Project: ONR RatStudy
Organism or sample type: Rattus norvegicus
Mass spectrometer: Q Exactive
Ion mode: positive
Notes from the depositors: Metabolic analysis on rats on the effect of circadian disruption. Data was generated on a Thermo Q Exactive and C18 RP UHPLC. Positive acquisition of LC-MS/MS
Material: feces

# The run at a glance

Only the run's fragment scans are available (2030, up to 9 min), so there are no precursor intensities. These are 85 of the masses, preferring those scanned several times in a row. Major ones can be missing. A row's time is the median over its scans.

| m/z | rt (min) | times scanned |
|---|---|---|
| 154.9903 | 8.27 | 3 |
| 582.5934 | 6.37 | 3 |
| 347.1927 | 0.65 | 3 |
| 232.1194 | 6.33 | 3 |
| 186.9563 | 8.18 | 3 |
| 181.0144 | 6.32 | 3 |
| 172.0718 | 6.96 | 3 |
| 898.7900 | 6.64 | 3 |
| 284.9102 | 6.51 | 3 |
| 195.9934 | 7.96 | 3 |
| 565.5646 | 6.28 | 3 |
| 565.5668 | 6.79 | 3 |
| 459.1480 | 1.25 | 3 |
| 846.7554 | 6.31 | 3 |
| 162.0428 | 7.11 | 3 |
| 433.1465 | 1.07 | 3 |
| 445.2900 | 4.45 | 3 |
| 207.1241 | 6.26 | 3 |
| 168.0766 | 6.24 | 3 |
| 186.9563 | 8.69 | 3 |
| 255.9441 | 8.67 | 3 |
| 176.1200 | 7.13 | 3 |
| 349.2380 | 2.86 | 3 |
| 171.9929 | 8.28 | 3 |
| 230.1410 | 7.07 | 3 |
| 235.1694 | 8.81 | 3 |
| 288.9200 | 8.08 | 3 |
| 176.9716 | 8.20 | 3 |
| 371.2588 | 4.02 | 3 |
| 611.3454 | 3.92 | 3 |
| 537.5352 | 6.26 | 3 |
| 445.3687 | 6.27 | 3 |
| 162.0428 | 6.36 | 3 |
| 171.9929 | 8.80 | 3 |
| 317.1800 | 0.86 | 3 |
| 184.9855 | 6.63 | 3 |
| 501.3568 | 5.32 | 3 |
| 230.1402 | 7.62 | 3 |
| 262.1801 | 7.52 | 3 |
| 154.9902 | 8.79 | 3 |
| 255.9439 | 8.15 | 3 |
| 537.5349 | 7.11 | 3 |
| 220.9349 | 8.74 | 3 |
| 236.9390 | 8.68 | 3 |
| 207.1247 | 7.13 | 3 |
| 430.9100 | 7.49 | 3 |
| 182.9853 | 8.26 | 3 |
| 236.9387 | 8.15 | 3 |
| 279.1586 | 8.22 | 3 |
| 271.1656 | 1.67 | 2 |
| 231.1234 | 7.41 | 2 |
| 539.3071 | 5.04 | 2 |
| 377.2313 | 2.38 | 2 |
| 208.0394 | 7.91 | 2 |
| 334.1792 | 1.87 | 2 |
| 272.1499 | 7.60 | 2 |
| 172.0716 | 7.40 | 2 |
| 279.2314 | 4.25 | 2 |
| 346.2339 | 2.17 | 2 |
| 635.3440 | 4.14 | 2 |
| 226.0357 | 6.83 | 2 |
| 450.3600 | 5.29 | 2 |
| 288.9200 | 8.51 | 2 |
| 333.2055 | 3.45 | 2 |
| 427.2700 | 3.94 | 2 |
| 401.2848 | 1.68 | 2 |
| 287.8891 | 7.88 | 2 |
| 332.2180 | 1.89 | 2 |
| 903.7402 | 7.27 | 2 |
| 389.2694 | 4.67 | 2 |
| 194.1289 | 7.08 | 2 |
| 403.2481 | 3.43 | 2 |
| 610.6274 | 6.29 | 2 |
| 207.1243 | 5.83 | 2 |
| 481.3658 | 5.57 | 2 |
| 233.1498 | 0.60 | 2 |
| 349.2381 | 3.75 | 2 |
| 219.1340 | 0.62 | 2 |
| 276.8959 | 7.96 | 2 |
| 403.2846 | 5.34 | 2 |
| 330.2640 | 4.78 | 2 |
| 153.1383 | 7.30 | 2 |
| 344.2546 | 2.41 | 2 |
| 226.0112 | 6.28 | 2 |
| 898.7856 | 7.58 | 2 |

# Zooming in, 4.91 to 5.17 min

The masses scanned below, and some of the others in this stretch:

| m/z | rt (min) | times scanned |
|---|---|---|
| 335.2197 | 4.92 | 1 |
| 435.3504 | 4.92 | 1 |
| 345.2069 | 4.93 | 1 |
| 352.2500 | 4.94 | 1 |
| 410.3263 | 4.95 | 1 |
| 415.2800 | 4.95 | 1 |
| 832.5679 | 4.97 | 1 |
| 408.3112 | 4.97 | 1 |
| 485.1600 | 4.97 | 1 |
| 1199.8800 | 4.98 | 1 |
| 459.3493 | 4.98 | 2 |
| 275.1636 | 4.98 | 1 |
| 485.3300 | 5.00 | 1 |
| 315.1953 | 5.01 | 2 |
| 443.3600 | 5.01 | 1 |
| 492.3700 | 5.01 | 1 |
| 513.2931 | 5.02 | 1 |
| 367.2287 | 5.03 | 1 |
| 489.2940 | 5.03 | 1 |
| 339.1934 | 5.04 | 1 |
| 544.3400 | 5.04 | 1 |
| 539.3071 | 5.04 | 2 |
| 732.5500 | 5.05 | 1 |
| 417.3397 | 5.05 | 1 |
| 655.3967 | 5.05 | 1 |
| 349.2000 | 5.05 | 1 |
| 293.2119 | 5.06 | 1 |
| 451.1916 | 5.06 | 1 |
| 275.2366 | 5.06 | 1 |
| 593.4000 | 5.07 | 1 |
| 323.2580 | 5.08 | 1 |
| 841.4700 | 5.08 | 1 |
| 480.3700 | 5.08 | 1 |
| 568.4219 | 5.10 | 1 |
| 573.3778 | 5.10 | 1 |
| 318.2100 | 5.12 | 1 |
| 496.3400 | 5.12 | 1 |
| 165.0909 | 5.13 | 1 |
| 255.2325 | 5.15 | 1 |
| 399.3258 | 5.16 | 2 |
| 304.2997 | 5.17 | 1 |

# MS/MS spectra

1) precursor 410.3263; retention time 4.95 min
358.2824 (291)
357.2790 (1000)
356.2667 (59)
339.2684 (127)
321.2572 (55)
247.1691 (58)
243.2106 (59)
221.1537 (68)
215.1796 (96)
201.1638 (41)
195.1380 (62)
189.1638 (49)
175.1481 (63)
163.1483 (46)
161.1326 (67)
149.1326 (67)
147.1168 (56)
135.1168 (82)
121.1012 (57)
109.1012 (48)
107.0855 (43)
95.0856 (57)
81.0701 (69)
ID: Deoxycholic acid, C24H40O4, [M+NH4]+, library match (level 2). SMILES CC(CCC(=O)O)C1CCC2C3CCC4CC(O)CCC4(C)C3CC(O)C12C The isomer ChenoDeoxyCholic acid (CC(CCC(=O)O)C1CCC2C3C(O)CC4CC(O)CCC4(C)C3CCC12C) fits about as well. Belongs to Steroids and steroid derivatives.
Assigned peaks: 81.0701 C6H9+; 95.0856 C7H11+; 107.0855 C8H11+; 109.1012 C8H13+; 121.1012 C9H13+; 135.1168 C10H15+; 147.1168 C11H15+; 149.1326 C11H17+; 161.1326 C12H17+; 163.1483 C12H19+; 175.1481 C13H19+; 189.1638 C14H21+; 195.1380 C12H19O2+; 201.1638 C15H21+; 215.1796 C16H23+; 221.1537 C14H21O2+; 321.2572 C24H33+; 339.2684 C24H35O+; 357.2790 C24H37O2+

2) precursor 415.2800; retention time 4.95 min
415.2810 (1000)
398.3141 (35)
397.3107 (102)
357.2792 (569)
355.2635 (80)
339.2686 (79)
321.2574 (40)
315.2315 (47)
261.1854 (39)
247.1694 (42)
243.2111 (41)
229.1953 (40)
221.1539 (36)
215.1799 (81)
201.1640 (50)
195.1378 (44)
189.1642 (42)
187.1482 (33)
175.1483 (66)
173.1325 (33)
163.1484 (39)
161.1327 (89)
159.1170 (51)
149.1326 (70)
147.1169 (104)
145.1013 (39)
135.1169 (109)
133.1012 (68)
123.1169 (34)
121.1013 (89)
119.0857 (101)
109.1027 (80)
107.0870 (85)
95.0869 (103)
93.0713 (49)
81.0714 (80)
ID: Comes out with scan 1, and together they fit one molecule, C24H40O4, as [M+NH4]+ there and [M+Na]+ here. So this ion is probably C24H40NaO4+.
Assigned peaks: 119.0857 C9H11+; 121.1013 C9H13+; 123.1169 C9H15+; 133.1012 C10H13+; 135.1169 C10H15+; 145.1013 C11H13+; 147.1169 C11H15+; 149.1326 C11H17+; 159.1170 C12H15+; 161.1327 C12H17+; 163.1484 C12H19+; 173.1325 C13H17+; 175.1483 C13H19+; 187.1482 C14H19+; 189.1642 C14H21+; 195.1378 C12H19O2+; 201.1640 C15H21+; 215.1799 C16H23+; 221.1539 C14H21O2+; 229.1953 C17H25+; 243.2111 C18H27+; 247.1694 C16H23O2+; 261.1854 C17H25O2+; 339.2686 C24H35O+; 415.2810 C24H40NaO4+ (precursor)

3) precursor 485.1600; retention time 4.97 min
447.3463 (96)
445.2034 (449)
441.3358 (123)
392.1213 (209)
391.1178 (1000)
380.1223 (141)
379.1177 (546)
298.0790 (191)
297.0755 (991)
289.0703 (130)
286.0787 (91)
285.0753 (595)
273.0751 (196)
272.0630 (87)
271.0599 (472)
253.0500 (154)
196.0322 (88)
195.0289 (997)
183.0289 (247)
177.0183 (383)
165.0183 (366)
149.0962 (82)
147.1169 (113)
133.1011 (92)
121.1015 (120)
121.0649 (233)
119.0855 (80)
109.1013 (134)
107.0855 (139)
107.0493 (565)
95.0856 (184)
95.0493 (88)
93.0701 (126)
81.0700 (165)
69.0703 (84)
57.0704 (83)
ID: Likely formula C29H24O7 ([M+H]+, ion C29H25O7+). (p = 0.95).
Assigned peaks: 57.0704 C4H9+; 69.0703 C5H9+; 81.0700 C6H9+; 93.0701 C7H9+; 95.0493 C6H7O+; 95.0856 C7H11+; 107.0493 C7H7O+; 107.0855 C8H11+; 109.1013 C8H13+; 119.0855 C9H11+; 121.0649 C8H9O+; 121.1015 C9H13+; 133.1011 C10H13+; 147.1169 C11H15+; 149.0962 C10H13O+; 165.0183 C8H5O4+; 177.0183 C9H5O4+; 183.0289 C8H7O5+; 195.0289 C9H7O5+; 253.0500 C15H9O4+; 271.0599 C15H11O5+; 273.0751 C15H13O5+; 285.0753 C16H13O5+; 289.0703 C15H13O6+; 297.0755 C17H13O5+; 379.1177 C22H19O6+; 391.1178 C23H19O6+

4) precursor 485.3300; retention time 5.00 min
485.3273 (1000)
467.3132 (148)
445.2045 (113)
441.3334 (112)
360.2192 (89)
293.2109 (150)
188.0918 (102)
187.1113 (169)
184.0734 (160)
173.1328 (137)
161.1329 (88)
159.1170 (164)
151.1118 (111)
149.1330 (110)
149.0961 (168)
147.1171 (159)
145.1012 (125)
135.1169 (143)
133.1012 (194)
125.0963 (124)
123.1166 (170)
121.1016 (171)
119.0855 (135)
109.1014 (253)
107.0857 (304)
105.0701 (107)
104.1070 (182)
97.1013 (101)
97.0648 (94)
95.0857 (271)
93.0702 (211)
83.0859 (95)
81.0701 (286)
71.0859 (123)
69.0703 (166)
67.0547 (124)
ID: Small ions: 173.1328 C13H17+, 161.1329 C12H17+, 159.1170 C12H15+, 149.1330 C11H17+, 147.1171 C11H15+, 145.1012 C11H13+, 135.1169 C10H15+, 133.1012 C10H13+, 123.1166 C9H15+, 121.1016 C9H13+, 119.0855 C9H11+, 109.1014 C8H13+, 107.0857 C8H11+, 105.0701 C8H9+, 104.1070 C5H14NO+, 97.1013 C7H13+, 95.0857 C7H11+, 93.0702 C7H9+, 83.0859 C6H11+, 81.0701 C6H9+, 71.0859 C5H11+, 69.0703 C5H9+, 67.0547 C5H7+. No formula scored well. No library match.

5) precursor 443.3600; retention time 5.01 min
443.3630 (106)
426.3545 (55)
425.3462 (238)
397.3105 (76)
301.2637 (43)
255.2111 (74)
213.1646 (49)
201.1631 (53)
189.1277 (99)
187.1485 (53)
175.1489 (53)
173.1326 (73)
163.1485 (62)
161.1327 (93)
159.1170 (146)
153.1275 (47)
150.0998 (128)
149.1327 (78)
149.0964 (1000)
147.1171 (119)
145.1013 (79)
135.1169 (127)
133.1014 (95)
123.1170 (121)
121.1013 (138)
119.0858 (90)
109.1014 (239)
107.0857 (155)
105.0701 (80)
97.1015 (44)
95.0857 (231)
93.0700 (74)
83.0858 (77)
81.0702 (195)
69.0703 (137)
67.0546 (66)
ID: Ranked ion formulas (unconfirmed): C23H47N4O4+ 0.83. Top candidate: [M+H]+ of C23H46N4O4. Assuming C23H47N4O4+: assigned product ions: 301.2637 C20H33N2+, 213.1646 C16H21+, 201.1631 C15H21+, 189.1277 C13H17O+, 187.1485 C14H19+, 175.1489 C13H19+, 173.1326 C13H17+, 163.1485 C12H19+, 161.1327 C12H17+, 159.1170 C12H15+, 153.1275 C10H17O+, 149.1327 C11H17+, 149.0964 C10H13O+, 147.1171 C11H15+, 145.1013 C11H13+, 135.1169 C10H15+, 133.1014 C10H13+, 123.1170 C9H15+, 121.1013 C9H13+, 119.0858 C9H11+, 109.1014 C8H13+, 107.0857 C8H11+, 105.0701 C8H9+, 97.1015 C7H13+, 95.0857 C7H11+, 93.0700 C7H9+, 83.0858 C6H11+, 81.0702 C6H9+, 69.0703 C5H9+, 67.0546 C5H7+. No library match.

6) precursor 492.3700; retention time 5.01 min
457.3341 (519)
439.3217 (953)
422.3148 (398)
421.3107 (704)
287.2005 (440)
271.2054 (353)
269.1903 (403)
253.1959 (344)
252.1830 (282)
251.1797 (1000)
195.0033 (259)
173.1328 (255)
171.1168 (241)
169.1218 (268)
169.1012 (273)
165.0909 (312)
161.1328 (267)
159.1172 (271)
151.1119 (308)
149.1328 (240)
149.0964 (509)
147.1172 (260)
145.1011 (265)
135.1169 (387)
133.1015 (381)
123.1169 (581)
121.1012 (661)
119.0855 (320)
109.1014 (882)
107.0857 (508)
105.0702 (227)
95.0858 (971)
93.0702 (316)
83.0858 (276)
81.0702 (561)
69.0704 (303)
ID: Best ion formula, uncertain: C29H50NO5+. (p = 0.70).
Assigned peaks: 69.0704 C5H9+; 81.0702 C6H9+; 83.0858 C6H11+; 93.0702 C7H9+; 95.0858 C7H11+; 105.0702 C8H9+; 107.0857 C8H11+; 109.1014 C8H13+; 119.0855 C9H11+; 121.1012 C9H13+; 123.1169 C9H15+; 133.1015 C10H13+; 135.1169 C10H15+; 145.1011 C11H13+; 147.1172 C11H15+; 149.0964 C10H13O+; 149.1328 C11H17+; 151.1119 C10H15O+; 159.1172 C12H15+; 161.1328 C12H17+; 165.0909 C10H13O2+; 169.1012 C13H13+; 169.1218 C10H17O2+; 171.1168 C13H15+; 173.1328 C13H17+; 251.1797 C19H23+; 253.1959 C19H25+; 269.1903 C19H25O+; 271.2054 C19H27O+; 287.2005 C19H27O2+; 421.3107 C29H41O2+; 439.3217 C29H43O3+; 457.3341 C29H45O4+

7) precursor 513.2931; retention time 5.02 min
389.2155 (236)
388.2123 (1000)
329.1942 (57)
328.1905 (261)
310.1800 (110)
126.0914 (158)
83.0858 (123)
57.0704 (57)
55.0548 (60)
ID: Likely formula C29H40N2O6 ([M+H]+, ion C29H41N2O6+). (p = 0.82).
Assigned peaks: 55.0548 C4H7+; 57.0704 C4H9+; 83.0858 C6H11+; 126.0914 C7H12NO+; 310.1800 C20H24NO2+; 328.1905 C20H26NO3+; 388.2123 C22H30NO5+

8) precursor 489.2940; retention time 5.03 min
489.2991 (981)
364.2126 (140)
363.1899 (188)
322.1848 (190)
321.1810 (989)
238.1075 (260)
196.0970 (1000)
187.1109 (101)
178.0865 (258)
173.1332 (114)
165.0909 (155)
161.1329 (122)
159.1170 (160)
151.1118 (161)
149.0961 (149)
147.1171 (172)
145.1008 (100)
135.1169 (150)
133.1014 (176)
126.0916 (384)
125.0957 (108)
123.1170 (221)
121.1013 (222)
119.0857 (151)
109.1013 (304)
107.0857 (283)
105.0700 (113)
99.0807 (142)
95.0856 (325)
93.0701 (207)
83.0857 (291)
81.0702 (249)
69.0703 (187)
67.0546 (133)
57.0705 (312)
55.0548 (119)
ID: Small ions: 173.1332 C13H17+, 161.1329 C12H17+, 159.1170 C12H15+, 147.1171 C11H15+, 145.1008 C11H13+, 135.1169 C10H15+, 133.1014 C10H13+, 123.1170 C9H15+, 121.1013 C9H13+, 119.0857 C9H11+, 109.1013 C8H13+, 107.0857 C8H11+, 105.0700 C8H9+, 95.0856 C7H11+, 93.0701 C7H9+, 83.0857 C6H11+, 81.0702 C6H9+, 69.0703 C5H9+, 67.0546 C5H7+, 57.0705 C4H9+, 55.0548 C4H7+. No formula scored well. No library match.

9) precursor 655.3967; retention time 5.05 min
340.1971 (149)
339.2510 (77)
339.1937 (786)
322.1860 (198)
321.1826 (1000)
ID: Best ion formula, uncertain: C40H56NaO6+. (p = 0.75).
Assigned peaks: 321.1826 C20H26NaO2+; 339.2510 C18H36NaO4+

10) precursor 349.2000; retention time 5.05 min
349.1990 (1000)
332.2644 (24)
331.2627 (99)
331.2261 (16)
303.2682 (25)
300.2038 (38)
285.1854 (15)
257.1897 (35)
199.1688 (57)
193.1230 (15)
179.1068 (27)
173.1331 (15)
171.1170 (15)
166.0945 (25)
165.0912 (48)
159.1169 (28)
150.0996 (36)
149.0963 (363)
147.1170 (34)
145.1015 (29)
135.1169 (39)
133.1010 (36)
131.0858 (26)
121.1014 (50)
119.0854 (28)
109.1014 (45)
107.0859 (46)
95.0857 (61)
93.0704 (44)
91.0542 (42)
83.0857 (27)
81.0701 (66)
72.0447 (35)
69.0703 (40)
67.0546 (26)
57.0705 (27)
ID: Likely formula C20H28O5 ([M+H]+, ion C20H29O5+). (p = 0.76).
Assigned peaks: 57.0705 C4H9+; 67.0546 C5H7+; 69.0703 C5H9+; 81.0701 C6H9+; 83.0857 C6H11+; 91.0542 C7H7+; 93.0704 C7H9+; 95.0857 C7H11+; 107.0859 C8H11+; 109.1014 C8H13+; 119.0854 C9H11+; 121.1014 C9H13+; 131.0858 C10H11+; 133.1010 C10H13+; 135.1169 C10H15+; 145.1015 C11H13+; 147.1170 C11H15+; 149.0963 C10H13O+; 159.1169 C12H15+; 165.0912 C10H13O2+; 171.1170 C13H15+; 173.1331 C13H17+; 179.1068 C11H15O2+; 193.1230 C12H17O2+; 199.1688 C12H23O2+; 257.1897 C18H25O+; 285.1854 C19H25O2+; 349.1990 C20H29O5+ (precursor)

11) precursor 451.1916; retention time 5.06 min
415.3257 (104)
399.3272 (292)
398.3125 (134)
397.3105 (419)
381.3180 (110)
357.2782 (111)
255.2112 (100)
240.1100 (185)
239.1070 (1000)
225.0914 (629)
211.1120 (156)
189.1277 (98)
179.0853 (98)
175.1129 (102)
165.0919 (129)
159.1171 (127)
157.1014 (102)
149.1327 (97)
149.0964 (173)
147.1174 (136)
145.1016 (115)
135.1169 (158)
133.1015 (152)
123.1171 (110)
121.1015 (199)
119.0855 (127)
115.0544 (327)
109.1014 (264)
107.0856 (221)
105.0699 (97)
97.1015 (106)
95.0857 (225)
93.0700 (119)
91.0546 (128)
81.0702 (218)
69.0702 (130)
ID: Small ions: 159.1171 C12H15+, 157.1014 C12H13+, 149.1327 C11H17+, 147.1174 C11H15+, 145.1016 C11H13+, 135.1169 C10H15+, 133.1015 C10H13+, 123.1171 C9H15+, 121.1015 C9H13+, 119.0855 C9H11+, 115.0544 C9H7+, 109.1014 C8H13+, 107.0856 C8H11+, 105.0699 C8H9+, 97.1015 C7H13+, 95.0857 C7H11+, 93.0700 C7H9+, 91.0546 C7H7+, 81.0702 C6H9+, 69.0702 C5H9+. No formula scored well. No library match.

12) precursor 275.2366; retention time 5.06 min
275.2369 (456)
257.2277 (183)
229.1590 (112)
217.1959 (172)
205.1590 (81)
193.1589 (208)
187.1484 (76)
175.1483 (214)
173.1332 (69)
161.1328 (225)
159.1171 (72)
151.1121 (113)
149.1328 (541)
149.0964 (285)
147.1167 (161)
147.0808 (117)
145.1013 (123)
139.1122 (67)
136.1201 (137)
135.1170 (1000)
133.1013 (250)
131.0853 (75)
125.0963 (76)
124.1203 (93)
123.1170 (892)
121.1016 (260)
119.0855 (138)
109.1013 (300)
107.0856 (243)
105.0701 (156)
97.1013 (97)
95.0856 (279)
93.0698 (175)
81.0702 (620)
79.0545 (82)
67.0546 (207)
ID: Ion formula C19H31O+; adduct and structure open. (p = 1.00).
Assigned peaks: 67.0546 C5H7+; 79.0545 C6H7+; 81.0702 C6H9+; 93.0698 C7H9+; 95.0856 C7H11+; 97.1013 C7H13+; 105.0701 C8H9+; 107.0856 C8H11+; 109.1013 C8H13+; 119.0855 C9H11+; 121.1016 C9H13+; 123.1170 C9H15+; 125.0963 C8H13O+; 131.0853 C10H11+; 133.1013 C10H13+; 135.1170 C10H15+; 139.1122 C9H15O+; 145.1013 C11H13+; 147.0808 C10H11O+; 147.1167 C11H15+; 149.0964 C10H13O+; 149.1328 C11H17+; 151.1121 C10H15O+; 159.1171 C12H15+; 161.1328 C12H17+; 173.1332 C13H17+; 175.1483 C13H19+; 187.1484 C14H19+; 193.1589 C13H21O+; 205.1590 C14H21O+; 217.1959 C16H25+; 257.2277 C19H29+; 275.2369 C19H31O+ (precursor)

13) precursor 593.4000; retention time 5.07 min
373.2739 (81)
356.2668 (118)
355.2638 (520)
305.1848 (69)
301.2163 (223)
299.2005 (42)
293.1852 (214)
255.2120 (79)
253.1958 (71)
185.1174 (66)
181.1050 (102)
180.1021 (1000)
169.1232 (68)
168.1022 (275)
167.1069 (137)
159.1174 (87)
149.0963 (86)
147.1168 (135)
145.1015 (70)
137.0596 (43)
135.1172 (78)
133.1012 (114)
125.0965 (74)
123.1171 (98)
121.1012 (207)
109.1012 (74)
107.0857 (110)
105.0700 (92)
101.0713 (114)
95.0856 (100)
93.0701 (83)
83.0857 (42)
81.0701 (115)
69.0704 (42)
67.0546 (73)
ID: Small ions: 169.1232 C10H17O2+, 159.1174 C12H15+, 147.1168 C11H15+, 145.1015 C11H13+, 135.1172 C10H15+, 133.1012 C10H13+, 123.1171 C9H15+, 121.1012 C9H13+, 109.1012 C8H13+, 107.0857 C8H11+, 105.0700 C8H9+, 101.0713 C4H9N2O+, 95.0856 C7H11+, 93.0701 C7H9+, 81.0701 C6H9+, 67.0546 C5H7+. No formula scored well. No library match.

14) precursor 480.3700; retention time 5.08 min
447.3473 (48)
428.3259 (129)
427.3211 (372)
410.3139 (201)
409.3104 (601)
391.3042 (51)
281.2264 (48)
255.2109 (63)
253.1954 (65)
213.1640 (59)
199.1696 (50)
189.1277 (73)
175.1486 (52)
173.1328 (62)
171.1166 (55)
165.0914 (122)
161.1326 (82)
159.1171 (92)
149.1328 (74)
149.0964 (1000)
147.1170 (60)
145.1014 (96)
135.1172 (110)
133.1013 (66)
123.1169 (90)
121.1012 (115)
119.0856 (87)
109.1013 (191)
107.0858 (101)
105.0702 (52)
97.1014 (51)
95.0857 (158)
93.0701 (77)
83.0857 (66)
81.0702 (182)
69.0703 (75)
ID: Likely formula C28H46O5 ([M+NH4]+, ion C28H50NO5+). A better scan would help confirm this. (p = 0.78).
Assigned peaks: 69.0703 C5H9+; 81.0702 C6H9+; 83.0857 C6H11+; 93.0701 C7H9+; 95.0857 C7H11+; 97.1014 C7H13+; 105.0702 C8H9+; 107.0858 C8H11+; 109.1013 C8H13+; 119.0856 C9H11+; 121.1012 C9H13+; 123.1169 C9H15+; 133.1013 C10H13+; 135.1172 C10H15+; 145.1014 C11H13+; 147.1170 C11H15+; 149.0964 C10H13O+; 149.1328 C11H17+; 159.1171 C12H15+; 161.1326 C12H17+; 165.0914 C10H13O2+; 171.1166 C13H15+; 173.1328 C13H17+; 175.1486 C13H19+; 189.1277 C13H17O+; 199.1696 C12H23O2+; 213.1640 C16H21+; 253.1954 C19H25+; 255.2109 C19H27+; 409.3104 C28H41O2+; 427.3211 C28H43O3+

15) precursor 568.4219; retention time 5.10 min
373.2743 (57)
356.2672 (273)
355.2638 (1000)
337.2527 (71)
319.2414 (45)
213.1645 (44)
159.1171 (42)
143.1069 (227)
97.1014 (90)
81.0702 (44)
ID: Likely formula C32H54O7 ([M+NH4]+, ion C32H58NO7+). Much of the strong signal is not assigned to this ion.

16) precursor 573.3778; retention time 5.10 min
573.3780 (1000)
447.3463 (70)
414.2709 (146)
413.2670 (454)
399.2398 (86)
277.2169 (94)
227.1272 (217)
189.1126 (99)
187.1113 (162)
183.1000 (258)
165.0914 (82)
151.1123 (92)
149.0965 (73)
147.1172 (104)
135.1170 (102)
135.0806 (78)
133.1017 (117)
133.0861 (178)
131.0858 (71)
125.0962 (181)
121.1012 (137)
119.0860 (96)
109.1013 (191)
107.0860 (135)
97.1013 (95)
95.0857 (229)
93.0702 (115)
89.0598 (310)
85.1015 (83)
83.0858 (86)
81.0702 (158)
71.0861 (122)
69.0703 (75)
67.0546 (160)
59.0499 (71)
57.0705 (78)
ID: Appears at about the same time as scan 15, and the two masses fit one molecule, C32H54O7, as [M+NH4]+ there and [M+Na]+ here. So this ion is probably C32H54NaO7+.
Assigned peaks: 57.0705 C4H9+; 59.0499 C3H7O+; 67.0546 C5H7+; 69.0703 C5H9+; 71.0861 C5H11+; 81.0702 C6H9+; 83.0858 C6H11+; 85.1015 C6H13+; 93.0702 C7H9+; 95.0857 C7H11+; 97.1013 C7H13+; 107.0860 C8H11+; 109.1013 C8H13+; 119.0860 C9H11+; 121.1012 C9H13+; 125.0962 C8H13O+; 131.0858 C10H11+; 133.1017 C10H13+; 135.0806 C9H11O+; 135.1170 C10H15+; 147.1172 C11H15+; 149.0965 C10H13O+; 151.1123 C10H15O+; 165.0914 C10H13O2+; 183.1000 C8H16NaO3+; 187.1113 C13H15O+; 189.1126 C9H17O4+; 277.2169 C18H29O2+; 399.2398 C21H35O7+; 413.2670 C24H38NaO4+; 573.3780 C32H54NaO7+ (precursor)

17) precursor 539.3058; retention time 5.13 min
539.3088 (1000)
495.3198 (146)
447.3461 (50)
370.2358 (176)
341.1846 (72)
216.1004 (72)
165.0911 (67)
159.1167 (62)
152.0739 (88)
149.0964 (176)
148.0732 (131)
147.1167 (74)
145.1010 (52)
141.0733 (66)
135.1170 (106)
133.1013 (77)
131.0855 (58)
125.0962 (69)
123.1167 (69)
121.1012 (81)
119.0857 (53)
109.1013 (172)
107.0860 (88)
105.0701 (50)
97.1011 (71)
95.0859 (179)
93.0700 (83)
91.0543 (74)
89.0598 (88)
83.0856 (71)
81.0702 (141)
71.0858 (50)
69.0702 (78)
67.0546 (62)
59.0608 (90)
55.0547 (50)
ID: Best ion formula, uncertain: C29H44N2NaO6+. A better scan would help confirm this. (p = 0.61).
Assigned peaks: 55.0547 C4H7+; 59.0608 C2H7N2+; 67.0546 C5H7+; 69.0702 C5H9+; 71.0858 C5H11+; 81.0702 C6H9+; 83.0856 C6H11+; 91.0543 C7H7+; 93.0700 C7H9+; 95.0859 C7H11+; 97.1011 C7H13+; 105.0701 C8H9+; 107.0860 C8H11+; 109.1013 C8H13+; 119.0857 C9H11+; 121.1012 C9H13+; 123.1167 C9H15+; 125.0962 C8H13O+; 131.0855 C10H11+; 133.1013 C10H13+; 135.1170 C10H15+; 145.1010 C11H13+; 147.1167 C11H15+; 148.0732 C7H11NNaO+; 149.0964 C10H13O+; 159.1167 C12H15+; 165.0911 C10H13O2+; 216.1004 C11H15NNaO2+; 495.3198 C28H44N2NaO4+; 539.3088 C29H44N2NaO6+ (precursor)

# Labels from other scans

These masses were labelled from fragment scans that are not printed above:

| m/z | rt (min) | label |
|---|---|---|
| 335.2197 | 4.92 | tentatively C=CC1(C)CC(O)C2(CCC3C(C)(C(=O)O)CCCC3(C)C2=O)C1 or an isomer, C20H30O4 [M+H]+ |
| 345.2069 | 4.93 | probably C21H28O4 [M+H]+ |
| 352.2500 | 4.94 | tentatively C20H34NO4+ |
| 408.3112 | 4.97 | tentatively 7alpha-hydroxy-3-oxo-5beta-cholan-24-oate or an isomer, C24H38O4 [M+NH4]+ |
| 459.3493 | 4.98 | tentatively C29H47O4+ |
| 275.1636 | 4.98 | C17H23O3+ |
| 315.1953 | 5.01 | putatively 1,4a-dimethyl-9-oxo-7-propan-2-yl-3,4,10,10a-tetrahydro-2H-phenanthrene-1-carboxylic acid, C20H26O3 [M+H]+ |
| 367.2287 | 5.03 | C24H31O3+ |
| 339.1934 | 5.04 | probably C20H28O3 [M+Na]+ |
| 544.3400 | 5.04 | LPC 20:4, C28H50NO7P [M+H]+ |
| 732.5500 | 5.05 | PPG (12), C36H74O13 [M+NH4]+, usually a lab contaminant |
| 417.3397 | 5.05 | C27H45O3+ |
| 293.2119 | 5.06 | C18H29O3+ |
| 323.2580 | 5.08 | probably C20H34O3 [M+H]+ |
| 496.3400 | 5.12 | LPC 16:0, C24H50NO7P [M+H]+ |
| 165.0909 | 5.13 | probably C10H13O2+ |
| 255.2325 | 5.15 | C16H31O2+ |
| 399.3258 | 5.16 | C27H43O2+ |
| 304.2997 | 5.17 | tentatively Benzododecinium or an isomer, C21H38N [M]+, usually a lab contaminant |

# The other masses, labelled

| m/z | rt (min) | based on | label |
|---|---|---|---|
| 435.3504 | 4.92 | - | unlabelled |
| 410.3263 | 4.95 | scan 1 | putatively Deoxycholic acid or an isomer, C24H40O4 [M+NH4]+ |
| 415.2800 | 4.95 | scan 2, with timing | probably [M+Na]+ of the molecule that gives 410.3263 (putatively Deoxycholic acid or an isomer) |
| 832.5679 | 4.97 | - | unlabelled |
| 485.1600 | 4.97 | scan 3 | probably C29H24O7 [M+H]+ |
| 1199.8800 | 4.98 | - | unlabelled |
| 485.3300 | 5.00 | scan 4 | unlabelled |
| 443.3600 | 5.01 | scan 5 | unlabelled |
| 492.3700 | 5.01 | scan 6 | tentatively C29H50NO5+ |
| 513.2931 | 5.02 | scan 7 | probably C29H40N2O6 [M+H]+ |
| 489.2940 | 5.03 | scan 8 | unlabelled |
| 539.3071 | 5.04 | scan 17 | tentatively C29H44N2NaO6+ |
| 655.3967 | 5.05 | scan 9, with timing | probably [2M+Na]+ of the molecule that gives 339.1934 (C20H28O3) |
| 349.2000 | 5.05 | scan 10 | probably C20H28O5 [M+H]+ |
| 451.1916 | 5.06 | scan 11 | unlabelled |
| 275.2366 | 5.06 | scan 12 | C19H31O+ |
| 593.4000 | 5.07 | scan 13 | unlabelled |
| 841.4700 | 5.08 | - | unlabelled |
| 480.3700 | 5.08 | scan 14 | probably C28H46O5 [M+NH4]+ |
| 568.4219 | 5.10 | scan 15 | probably C32H54O7 [M+NH4]+ (the spectrum may be mixed) |
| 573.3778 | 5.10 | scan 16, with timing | probably [M+Na]+ of the molecule that gives 568.4219 (C32H54O7) |
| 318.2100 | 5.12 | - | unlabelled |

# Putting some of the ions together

- At 4.95 min, 2 masses probably come from one molecule, putatively Deoxycholic acid or an isomer (C24H40O4): 410.3263 [M+NH4]+ and 415.2800 [M+Na]+.
- At 5.04 min, 2 masses probably come from one molecule, C20H28O3: 339.1934 [M+Na]+ and 655.3967 [2M+Na]+.
- At 5.10 min, 2 masses probably come from one molecule, C32H54O7: 568.4219 [M+NH4]+ and 573.3778 [M+Na]+.